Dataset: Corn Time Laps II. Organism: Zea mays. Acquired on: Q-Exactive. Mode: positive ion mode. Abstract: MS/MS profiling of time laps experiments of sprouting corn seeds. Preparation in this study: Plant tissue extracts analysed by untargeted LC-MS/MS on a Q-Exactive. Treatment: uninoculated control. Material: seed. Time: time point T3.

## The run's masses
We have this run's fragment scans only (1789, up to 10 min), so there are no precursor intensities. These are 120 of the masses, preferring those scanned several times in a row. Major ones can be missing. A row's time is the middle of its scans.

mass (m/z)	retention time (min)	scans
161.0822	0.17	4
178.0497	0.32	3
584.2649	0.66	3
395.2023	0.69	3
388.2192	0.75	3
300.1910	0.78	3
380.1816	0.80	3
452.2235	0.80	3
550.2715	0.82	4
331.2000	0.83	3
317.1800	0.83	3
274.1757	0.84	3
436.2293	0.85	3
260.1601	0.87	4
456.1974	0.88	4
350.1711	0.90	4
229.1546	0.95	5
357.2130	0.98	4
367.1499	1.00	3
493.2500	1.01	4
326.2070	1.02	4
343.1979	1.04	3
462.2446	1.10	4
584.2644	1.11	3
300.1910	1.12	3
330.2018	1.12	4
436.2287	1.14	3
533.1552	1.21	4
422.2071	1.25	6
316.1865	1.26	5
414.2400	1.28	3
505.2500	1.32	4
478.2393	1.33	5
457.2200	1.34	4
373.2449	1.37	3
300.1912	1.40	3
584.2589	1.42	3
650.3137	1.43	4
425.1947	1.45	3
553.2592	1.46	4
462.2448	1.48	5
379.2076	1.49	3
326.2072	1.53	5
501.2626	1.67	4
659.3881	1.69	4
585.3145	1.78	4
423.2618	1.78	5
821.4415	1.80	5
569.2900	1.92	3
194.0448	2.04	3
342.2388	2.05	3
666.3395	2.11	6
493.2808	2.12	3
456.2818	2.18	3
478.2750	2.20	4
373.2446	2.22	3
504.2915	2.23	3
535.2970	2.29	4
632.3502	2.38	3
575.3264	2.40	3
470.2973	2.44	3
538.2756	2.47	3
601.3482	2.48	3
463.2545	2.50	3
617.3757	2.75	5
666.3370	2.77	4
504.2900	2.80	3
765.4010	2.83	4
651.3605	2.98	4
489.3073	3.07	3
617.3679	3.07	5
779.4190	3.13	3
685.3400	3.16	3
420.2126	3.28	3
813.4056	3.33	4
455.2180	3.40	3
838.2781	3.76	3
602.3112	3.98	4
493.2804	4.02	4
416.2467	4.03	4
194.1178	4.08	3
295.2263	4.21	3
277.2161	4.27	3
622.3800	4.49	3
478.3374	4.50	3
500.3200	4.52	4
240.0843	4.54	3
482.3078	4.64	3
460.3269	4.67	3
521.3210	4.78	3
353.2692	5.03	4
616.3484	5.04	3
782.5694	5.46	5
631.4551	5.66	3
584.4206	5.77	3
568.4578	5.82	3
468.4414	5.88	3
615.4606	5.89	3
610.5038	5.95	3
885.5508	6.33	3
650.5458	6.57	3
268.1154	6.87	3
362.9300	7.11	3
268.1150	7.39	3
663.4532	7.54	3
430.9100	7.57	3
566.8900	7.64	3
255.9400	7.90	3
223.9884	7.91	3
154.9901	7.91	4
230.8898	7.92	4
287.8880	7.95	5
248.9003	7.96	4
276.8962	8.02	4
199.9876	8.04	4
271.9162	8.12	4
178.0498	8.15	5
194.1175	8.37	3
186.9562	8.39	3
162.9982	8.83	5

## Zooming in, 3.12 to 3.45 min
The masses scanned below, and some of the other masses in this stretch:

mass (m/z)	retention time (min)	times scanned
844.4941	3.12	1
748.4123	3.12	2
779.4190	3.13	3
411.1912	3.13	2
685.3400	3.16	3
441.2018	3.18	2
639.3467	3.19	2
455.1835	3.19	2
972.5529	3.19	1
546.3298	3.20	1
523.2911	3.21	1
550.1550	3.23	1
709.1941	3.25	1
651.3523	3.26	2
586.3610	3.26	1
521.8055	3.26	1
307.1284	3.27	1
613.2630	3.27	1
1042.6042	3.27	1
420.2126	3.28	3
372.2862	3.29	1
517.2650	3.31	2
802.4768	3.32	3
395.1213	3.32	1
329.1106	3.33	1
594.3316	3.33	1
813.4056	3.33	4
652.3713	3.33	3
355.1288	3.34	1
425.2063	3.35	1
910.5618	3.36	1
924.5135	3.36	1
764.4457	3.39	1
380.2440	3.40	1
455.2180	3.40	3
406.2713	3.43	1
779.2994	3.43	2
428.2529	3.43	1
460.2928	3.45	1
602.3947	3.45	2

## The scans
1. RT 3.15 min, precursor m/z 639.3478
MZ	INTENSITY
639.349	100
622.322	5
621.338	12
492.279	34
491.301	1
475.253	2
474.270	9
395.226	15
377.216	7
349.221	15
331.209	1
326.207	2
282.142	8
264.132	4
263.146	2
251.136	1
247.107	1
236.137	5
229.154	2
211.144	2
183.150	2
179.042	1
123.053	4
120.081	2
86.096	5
Likely formula C31H48N6O7 ([M+Na]+, ion C31H48N6NaO7+). Another ion of the same compound would help confirm this. (p = 0.87).
Fragment ions: 86.096 = C5H12N+; 120.081 = C8H10N+; 123.053 = C4H8N2NaO+; 183.150 = C10H19N2O+; 211.144 = C11H19N2O2+; 229.154 = C11H21N2O3+; 236.137 = C10H19N3NaO2+; 263.146 = C8H19N6O4+; 264.132 = C11H19N3NaO3+; 282.142 = C11H21N3NaO4+; 326.207 = C16H28N3O4+; 492.279 = C22H39N5NaO6+; 621.338 = C31H46N6NaO6+ (H2O lost); 622.322 = C31H45N5NaO7+ (NH3 lost); 639.349 = precursor

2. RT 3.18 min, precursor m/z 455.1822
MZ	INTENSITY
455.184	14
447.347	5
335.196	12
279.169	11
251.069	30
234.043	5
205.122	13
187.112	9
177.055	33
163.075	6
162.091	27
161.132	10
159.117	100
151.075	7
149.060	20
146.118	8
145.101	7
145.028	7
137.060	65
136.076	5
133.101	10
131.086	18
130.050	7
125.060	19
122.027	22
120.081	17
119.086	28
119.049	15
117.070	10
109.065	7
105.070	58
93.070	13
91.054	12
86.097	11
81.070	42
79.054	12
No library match. Candidate ion formulas, none certain: C24H27N2O7+, score 0.15. Fragments with one fitting formula: 161.132 C12H17+, 159.117 C12H15+, 146.118 C7H16NO2+, 145.101 C11H13+, 133.101 C10H13+, 131.086 C10H11+, 130.050 C5H8NO3+, 125.060 C7H9O2+, 120.081 C8H10N+, 119.086 C9H11+, 117.070 C9H9+, 109.065 C7H9O+, 105.070 C8H9+, 93.070 C7H9+, 91.054 C7H7+, 86.097 C5H12N+, 81.070 C6H9+, 79.054 C6H7+. Commonly read as 120.081 (phenylalanine immonium), though other structures fit.

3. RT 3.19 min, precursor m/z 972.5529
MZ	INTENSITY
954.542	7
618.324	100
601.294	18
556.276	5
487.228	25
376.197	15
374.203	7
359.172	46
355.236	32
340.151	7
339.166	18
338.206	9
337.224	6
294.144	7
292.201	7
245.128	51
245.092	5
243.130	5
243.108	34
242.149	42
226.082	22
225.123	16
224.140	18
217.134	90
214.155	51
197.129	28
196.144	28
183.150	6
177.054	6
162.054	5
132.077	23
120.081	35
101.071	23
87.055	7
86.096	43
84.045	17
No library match. Formula: undetermined. Fragments with one fitting formula: 120.081 C8H10N+, 101.071 C4H9N2O+, 87.055 C3H7N2O+, 86.096 C5H12N+, 84.045 C4H6NO+. Commonly read as 120.081 (phenylalanine immonium), 86.096 (leucine or isoleucine immonium), 84.045 (glutamate or glutamine fragment), though other structures fit.

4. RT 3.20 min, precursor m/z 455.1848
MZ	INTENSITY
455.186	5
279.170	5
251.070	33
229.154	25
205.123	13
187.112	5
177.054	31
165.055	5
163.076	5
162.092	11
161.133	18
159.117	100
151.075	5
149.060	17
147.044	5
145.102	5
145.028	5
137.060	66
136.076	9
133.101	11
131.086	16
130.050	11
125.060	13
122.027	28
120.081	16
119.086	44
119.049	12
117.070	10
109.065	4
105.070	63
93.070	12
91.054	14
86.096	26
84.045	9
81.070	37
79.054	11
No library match. Candidate ion formulas, none certain: C21H31N2O7S+, score 0.35. Fragments with one fitting formula: 161.133 C12H17+, 159.117 C12H15+, 136.076 C8H10NO+, 133.101 C10H13+, 131.086 C10H11+, 130.050 C5H8NO3+, 125.060 C7H9O2+, 120.081 C8H10N+, 119.086 C9H11+, 117.070 C9H9+, 105.070 C8H9+, 93.070 C7H9+, 91.054 C7H7+, 86.096 C5H12N+, 84.045 C4H6NO+, 81.070 C6H9+, 79.054 C6H7+. Commonly read as 120.081 (phenylalanine immonium), 86.096 (leucine or isoleucine immonium), though other structures fit.

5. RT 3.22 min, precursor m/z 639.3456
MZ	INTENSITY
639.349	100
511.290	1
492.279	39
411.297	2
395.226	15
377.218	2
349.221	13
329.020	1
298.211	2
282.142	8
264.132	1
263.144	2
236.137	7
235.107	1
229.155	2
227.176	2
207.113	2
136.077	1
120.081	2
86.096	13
Likely formula C31H48N6O7 ([M+Na]+, ion C31H48N6NaO7+). Another ion of the same compound would help confirm this. (p = 0.76).
Fragment ions: 86.096 = C5H12N+; 120.081 = C8H10N+; 207.113 = C11H15N2O2+; 229.155 = C11H21N2O3+; 236.137 = C10H19N3NaO2+; 639.349 = precursor

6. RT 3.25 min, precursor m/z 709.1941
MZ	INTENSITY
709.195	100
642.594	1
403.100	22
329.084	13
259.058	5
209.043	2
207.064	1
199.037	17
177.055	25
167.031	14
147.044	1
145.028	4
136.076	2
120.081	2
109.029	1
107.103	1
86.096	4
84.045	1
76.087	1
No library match. Formula: undetermined. Fragments with one fitting formula: 136.076 C8H10NO+, 120.081 C8H10N+, 86.096 C5H12N+. Commonly read as 86.096 (leucine or isoleucine immonium), though other structures fit.

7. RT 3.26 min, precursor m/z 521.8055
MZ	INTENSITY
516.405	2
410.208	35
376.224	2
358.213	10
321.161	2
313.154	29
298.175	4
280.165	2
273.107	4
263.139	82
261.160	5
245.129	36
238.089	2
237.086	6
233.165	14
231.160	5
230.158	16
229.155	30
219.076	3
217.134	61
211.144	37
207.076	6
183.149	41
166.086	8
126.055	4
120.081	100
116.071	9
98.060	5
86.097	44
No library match. Formula: undetermined. Fragments with one fitting formula: 120.081 C8H10N+, 116.071 C5H10NO2+, 98.060 C5H8NO+, 86.097 C5H12N+. Commonly read as 120.081 (phenylalanine immonium), 86.097 (leucine or isoleucine immonium), though other structures fit.

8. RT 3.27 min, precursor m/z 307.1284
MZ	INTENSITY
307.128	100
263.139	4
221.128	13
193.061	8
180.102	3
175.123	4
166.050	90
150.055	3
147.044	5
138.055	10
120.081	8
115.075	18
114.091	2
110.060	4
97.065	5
Likely formula C15H18N2O5 ([M+H]+, ion C15H19N2O5+). Another ion of the same compound would help confirm this. (p = 0.72).
Fragment ions: 97.065 = C6H9O+; 110.060 = C6H8NO+; 115.075 = C6H11O2+; 120.081 = C8H10N+; 138.055 = C7H8NO2+; 147.044 = C9H7O2+; 166.050 = C8H8NO3+; 175.123 = C11H15N2+; 193.061 = C9H9N2O3+; 221.128 = C12H17N2O2+ (C3H2O3 lost); 263.139 = C14H19N2O3+ (CO2 lost); 307.128 = precursor

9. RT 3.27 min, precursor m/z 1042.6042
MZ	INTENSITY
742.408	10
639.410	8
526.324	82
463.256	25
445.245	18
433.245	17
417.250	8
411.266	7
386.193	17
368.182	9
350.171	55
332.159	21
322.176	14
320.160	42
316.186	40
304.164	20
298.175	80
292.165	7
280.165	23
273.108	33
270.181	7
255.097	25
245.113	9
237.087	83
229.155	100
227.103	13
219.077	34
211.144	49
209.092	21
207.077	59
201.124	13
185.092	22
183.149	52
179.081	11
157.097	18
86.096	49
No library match. Formula: undetermined. Fragments with one fitting formula: 157.097 C7H13N2O2+, 86.096 C5H12N+. Commonly read as 86.096 (leucine or isoleucine immonium), though other structures fit.

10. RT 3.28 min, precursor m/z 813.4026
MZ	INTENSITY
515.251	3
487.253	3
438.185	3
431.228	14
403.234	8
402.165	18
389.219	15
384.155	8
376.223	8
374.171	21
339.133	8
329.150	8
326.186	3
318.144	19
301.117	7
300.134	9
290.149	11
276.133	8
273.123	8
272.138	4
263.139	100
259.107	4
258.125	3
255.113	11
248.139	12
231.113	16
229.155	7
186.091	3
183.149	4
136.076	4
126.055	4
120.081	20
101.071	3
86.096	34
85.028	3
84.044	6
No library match. Formula: undetermined. Fragments with one fitting formula: 120.081 C8H10N+, 86.096 C5H12N+, 84.044 C4H6NO+. Commonly read as 120.081 (phenylalanine immonium), 86.096 (leucine or isoleucine immonium), though other structures fit.

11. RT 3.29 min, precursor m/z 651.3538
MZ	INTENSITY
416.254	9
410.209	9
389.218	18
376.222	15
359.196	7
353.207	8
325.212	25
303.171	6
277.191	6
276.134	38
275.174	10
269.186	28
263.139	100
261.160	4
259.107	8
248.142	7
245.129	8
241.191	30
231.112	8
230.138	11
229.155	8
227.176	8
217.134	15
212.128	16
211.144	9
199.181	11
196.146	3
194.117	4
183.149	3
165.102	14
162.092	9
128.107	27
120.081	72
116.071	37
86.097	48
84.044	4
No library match. Formula: undetermined. Fragments with one fitting formula: 120.081 C8H10N+, 116.071 C5H10NO2+, 86.097 C5H12N+. Commonly read as 120.081 (phenylalanine immonium), 86.097 (leucine or isoleucine immonium), though other structures fit.

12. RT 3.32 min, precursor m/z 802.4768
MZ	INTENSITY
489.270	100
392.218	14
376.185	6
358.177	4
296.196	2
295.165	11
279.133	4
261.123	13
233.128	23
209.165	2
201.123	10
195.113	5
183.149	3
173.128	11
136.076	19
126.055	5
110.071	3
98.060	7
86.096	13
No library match. Formula: undetermined. Fragments with one fitting formula: 136.076 C8H10NO+, 126.055 C6H8NO2+, 86.096 C5H12N+. Commonly read as 136.076 (tyrosine immonium), though other structures fit.

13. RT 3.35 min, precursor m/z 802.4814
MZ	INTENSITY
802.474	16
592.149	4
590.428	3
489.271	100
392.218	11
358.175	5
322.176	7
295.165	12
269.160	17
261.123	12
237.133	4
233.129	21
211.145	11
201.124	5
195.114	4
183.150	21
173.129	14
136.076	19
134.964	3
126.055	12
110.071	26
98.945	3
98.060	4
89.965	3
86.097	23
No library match. Formula: undetermined. Fragments with one fitting formula: 173.129 C8H17N2O2+, 110.071 C5H8N3+, 86.097 C5H12N+. Commonly read as 110.071 (histidine immonium), 86.097 (leucine or isoleucine immonium), though other structures fit.

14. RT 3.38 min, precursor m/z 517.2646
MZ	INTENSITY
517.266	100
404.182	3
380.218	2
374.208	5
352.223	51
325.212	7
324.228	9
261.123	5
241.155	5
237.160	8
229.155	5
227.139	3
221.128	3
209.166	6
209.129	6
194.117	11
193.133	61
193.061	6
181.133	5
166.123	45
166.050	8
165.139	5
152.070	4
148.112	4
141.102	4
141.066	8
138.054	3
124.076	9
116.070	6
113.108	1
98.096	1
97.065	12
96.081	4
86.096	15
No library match. Formula: undetermined. Fragments with one fitting formula: 166.123 C10H16NO+, 165.139 C10H17N2+, 148.112 C10H14N+, 141.102 C7H13N2O+, 141.066 C6H9N2O2+, 124.076 C7H10NO+, 116.070 C5H10NO2+, 97.065 C6H9O+, 96.081 C6H10N+, 86.096 C5H12N+. Commonly read as 86.096 (leucine or isoleucine immonium), though other structures fit.

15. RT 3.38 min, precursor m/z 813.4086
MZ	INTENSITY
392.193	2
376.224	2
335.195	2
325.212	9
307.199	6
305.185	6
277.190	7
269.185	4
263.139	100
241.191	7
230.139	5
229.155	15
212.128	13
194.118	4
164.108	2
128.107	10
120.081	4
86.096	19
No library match. Formula: undetermined. Fragments with one fitting formula: 128.107 C7H14NO+, 86.096 C5H12N+. Commonly read as 86.096 (leucine or isoleucine immonium), though other structures fit.

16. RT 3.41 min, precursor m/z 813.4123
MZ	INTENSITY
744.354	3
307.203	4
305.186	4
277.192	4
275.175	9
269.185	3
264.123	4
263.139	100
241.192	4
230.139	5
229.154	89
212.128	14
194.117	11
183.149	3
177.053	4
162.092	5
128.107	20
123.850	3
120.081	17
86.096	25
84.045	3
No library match. Formula: undetermined. Fragments with one fitting formula: 120.081 C8H10N+, 86.096 C5H12N+. Commonly read as 120.081 (phenylalanine immonium), 86.096 (leucine or isoleucine immonium), though other structures fit.

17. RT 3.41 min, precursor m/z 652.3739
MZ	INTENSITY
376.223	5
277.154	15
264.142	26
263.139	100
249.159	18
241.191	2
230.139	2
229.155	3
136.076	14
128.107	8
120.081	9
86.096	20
Likely formula C35H49N5O7 ([M+H]+, ion C35H50N5O7+). (p = 0.89).
Fragment ions: 86.096 = C5H12N+; 120.081 = C8H10N+; 128.107 = C7H14NO+; 136.076 = C8H10NO+; 249.159 = C14H21N2O2+; 263.139 = C14H19N2O3+; 277.154 = C15H21N2O3+; 376.223 = C20H30N3O4+
Structure candidates for C35H49N5O7 [M+H]+, most likely first: 0.05 CC(C)CC(NC(=O)C(N)Cc1ccc(O)cc1)C(=O)NC(CC(C)C)C(=O)N1CCCC1C(=O)NC(Cc1ccccc1)C(=O)O (in silico); 0.04 CCC(C)C(NC(=O)C(N)Cc1ccc(O)cc1)C(=O)NC(CC(C)C)C(=O)N1CCCC1C(=O)NC(Cc1ccccc1)C(=O)O (in silico); 0.03 CCC(C)C(NC(=O)C(N)Cc1ccc(O)cc1)C(=O)NC(C(=O)N1CCCC1C(=O)NC(Cc1ccccc1)C(=O)O)C(C)CC (in silico); 0.88 other

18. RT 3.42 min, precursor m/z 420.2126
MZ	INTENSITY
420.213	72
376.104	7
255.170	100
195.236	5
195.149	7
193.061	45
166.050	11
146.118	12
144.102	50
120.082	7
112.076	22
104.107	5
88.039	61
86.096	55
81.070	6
Likely formula C21H29N3O6 ([M+H]+, ion C21H30N3O6+). (p = 0.74).
Fragment ions: 81.070 = C6H9+; 86.096 = C5H12N+; 88.039 = C3H6NO2+; 104.107 = C5H14NO+; 112.076 = C6H10NO+; 120.082 = C8H10N+; 144.102 = C7H14NO2+; 146.118 = C7H16NO2+; 166.050 = C8H8NO3+; 193.061 = C9H9N2O3+; 195.149 = C11H19N2O+; 255.170 = C13H23N2O3+; 420.213 = precursor

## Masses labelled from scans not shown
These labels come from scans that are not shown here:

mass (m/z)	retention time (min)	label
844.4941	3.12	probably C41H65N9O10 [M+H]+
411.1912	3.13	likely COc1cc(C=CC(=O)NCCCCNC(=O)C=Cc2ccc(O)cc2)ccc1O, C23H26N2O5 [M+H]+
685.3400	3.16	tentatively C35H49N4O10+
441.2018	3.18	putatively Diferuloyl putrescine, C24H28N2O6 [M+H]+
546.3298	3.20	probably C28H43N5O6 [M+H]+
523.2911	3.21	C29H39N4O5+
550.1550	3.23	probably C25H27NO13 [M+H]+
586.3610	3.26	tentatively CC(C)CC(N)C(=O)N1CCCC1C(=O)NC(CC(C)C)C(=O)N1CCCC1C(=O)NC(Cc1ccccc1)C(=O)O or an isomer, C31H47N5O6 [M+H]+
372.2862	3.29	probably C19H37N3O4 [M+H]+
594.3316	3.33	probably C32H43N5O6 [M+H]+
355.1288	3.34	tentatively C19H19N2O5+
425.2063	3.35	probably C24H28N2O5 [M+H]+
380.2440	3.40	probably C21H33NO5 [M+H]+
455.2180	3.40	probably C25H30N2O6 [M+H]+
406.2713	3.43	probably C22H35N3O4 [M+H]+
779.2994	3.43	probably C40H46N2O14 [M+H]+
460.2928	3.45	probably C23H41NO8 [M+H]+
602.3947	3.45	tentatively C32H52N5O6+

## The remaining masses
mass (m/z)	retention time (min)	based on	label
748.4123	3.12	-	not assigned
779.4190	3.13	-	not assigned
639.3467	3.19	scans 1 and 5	probably C31H48N6O7 [M+Na]+
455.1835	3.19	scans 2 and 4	not assigned
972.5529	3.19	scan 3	not assigned
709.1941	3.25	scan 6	not assigned
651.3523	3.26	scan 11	not assigned
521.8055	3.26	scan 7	not assigned
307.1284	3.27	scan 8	probably C15H18N2O5 [M+H]+
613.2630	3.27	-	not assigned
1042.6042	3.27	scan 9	not assigned
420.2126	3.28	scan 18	probably C21H29N3O6 [M+H]+
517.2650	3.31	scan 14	not assigned
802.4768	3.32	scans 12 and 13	not assigned
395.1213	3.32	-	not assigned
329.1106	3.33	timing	probably [M+Na]+ of the molecule that gives 307.1284 (C15H18N2O5)
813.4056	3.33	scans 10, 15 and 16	not assigned
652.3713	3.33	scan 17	probably C35H49N5O7 [M+H]+
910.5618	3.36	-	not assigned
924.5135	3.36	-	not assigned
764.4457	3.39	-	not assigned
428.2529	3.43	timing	probably [M+Na]+ of the molecule that gives 406.2713 (C22H35N3O4)

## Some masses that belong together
- At 3.27 min, 2 masses probably come from one molecule, C15H18N2O5: 307.1284 [M+H]+ and 329.1106 [M+Na]+.
- At 3.43 min, 2 masses probably come from one molecule, C22H35N3O4: 406.2713 [M+H]+ and 428.2529 [M+Na]+.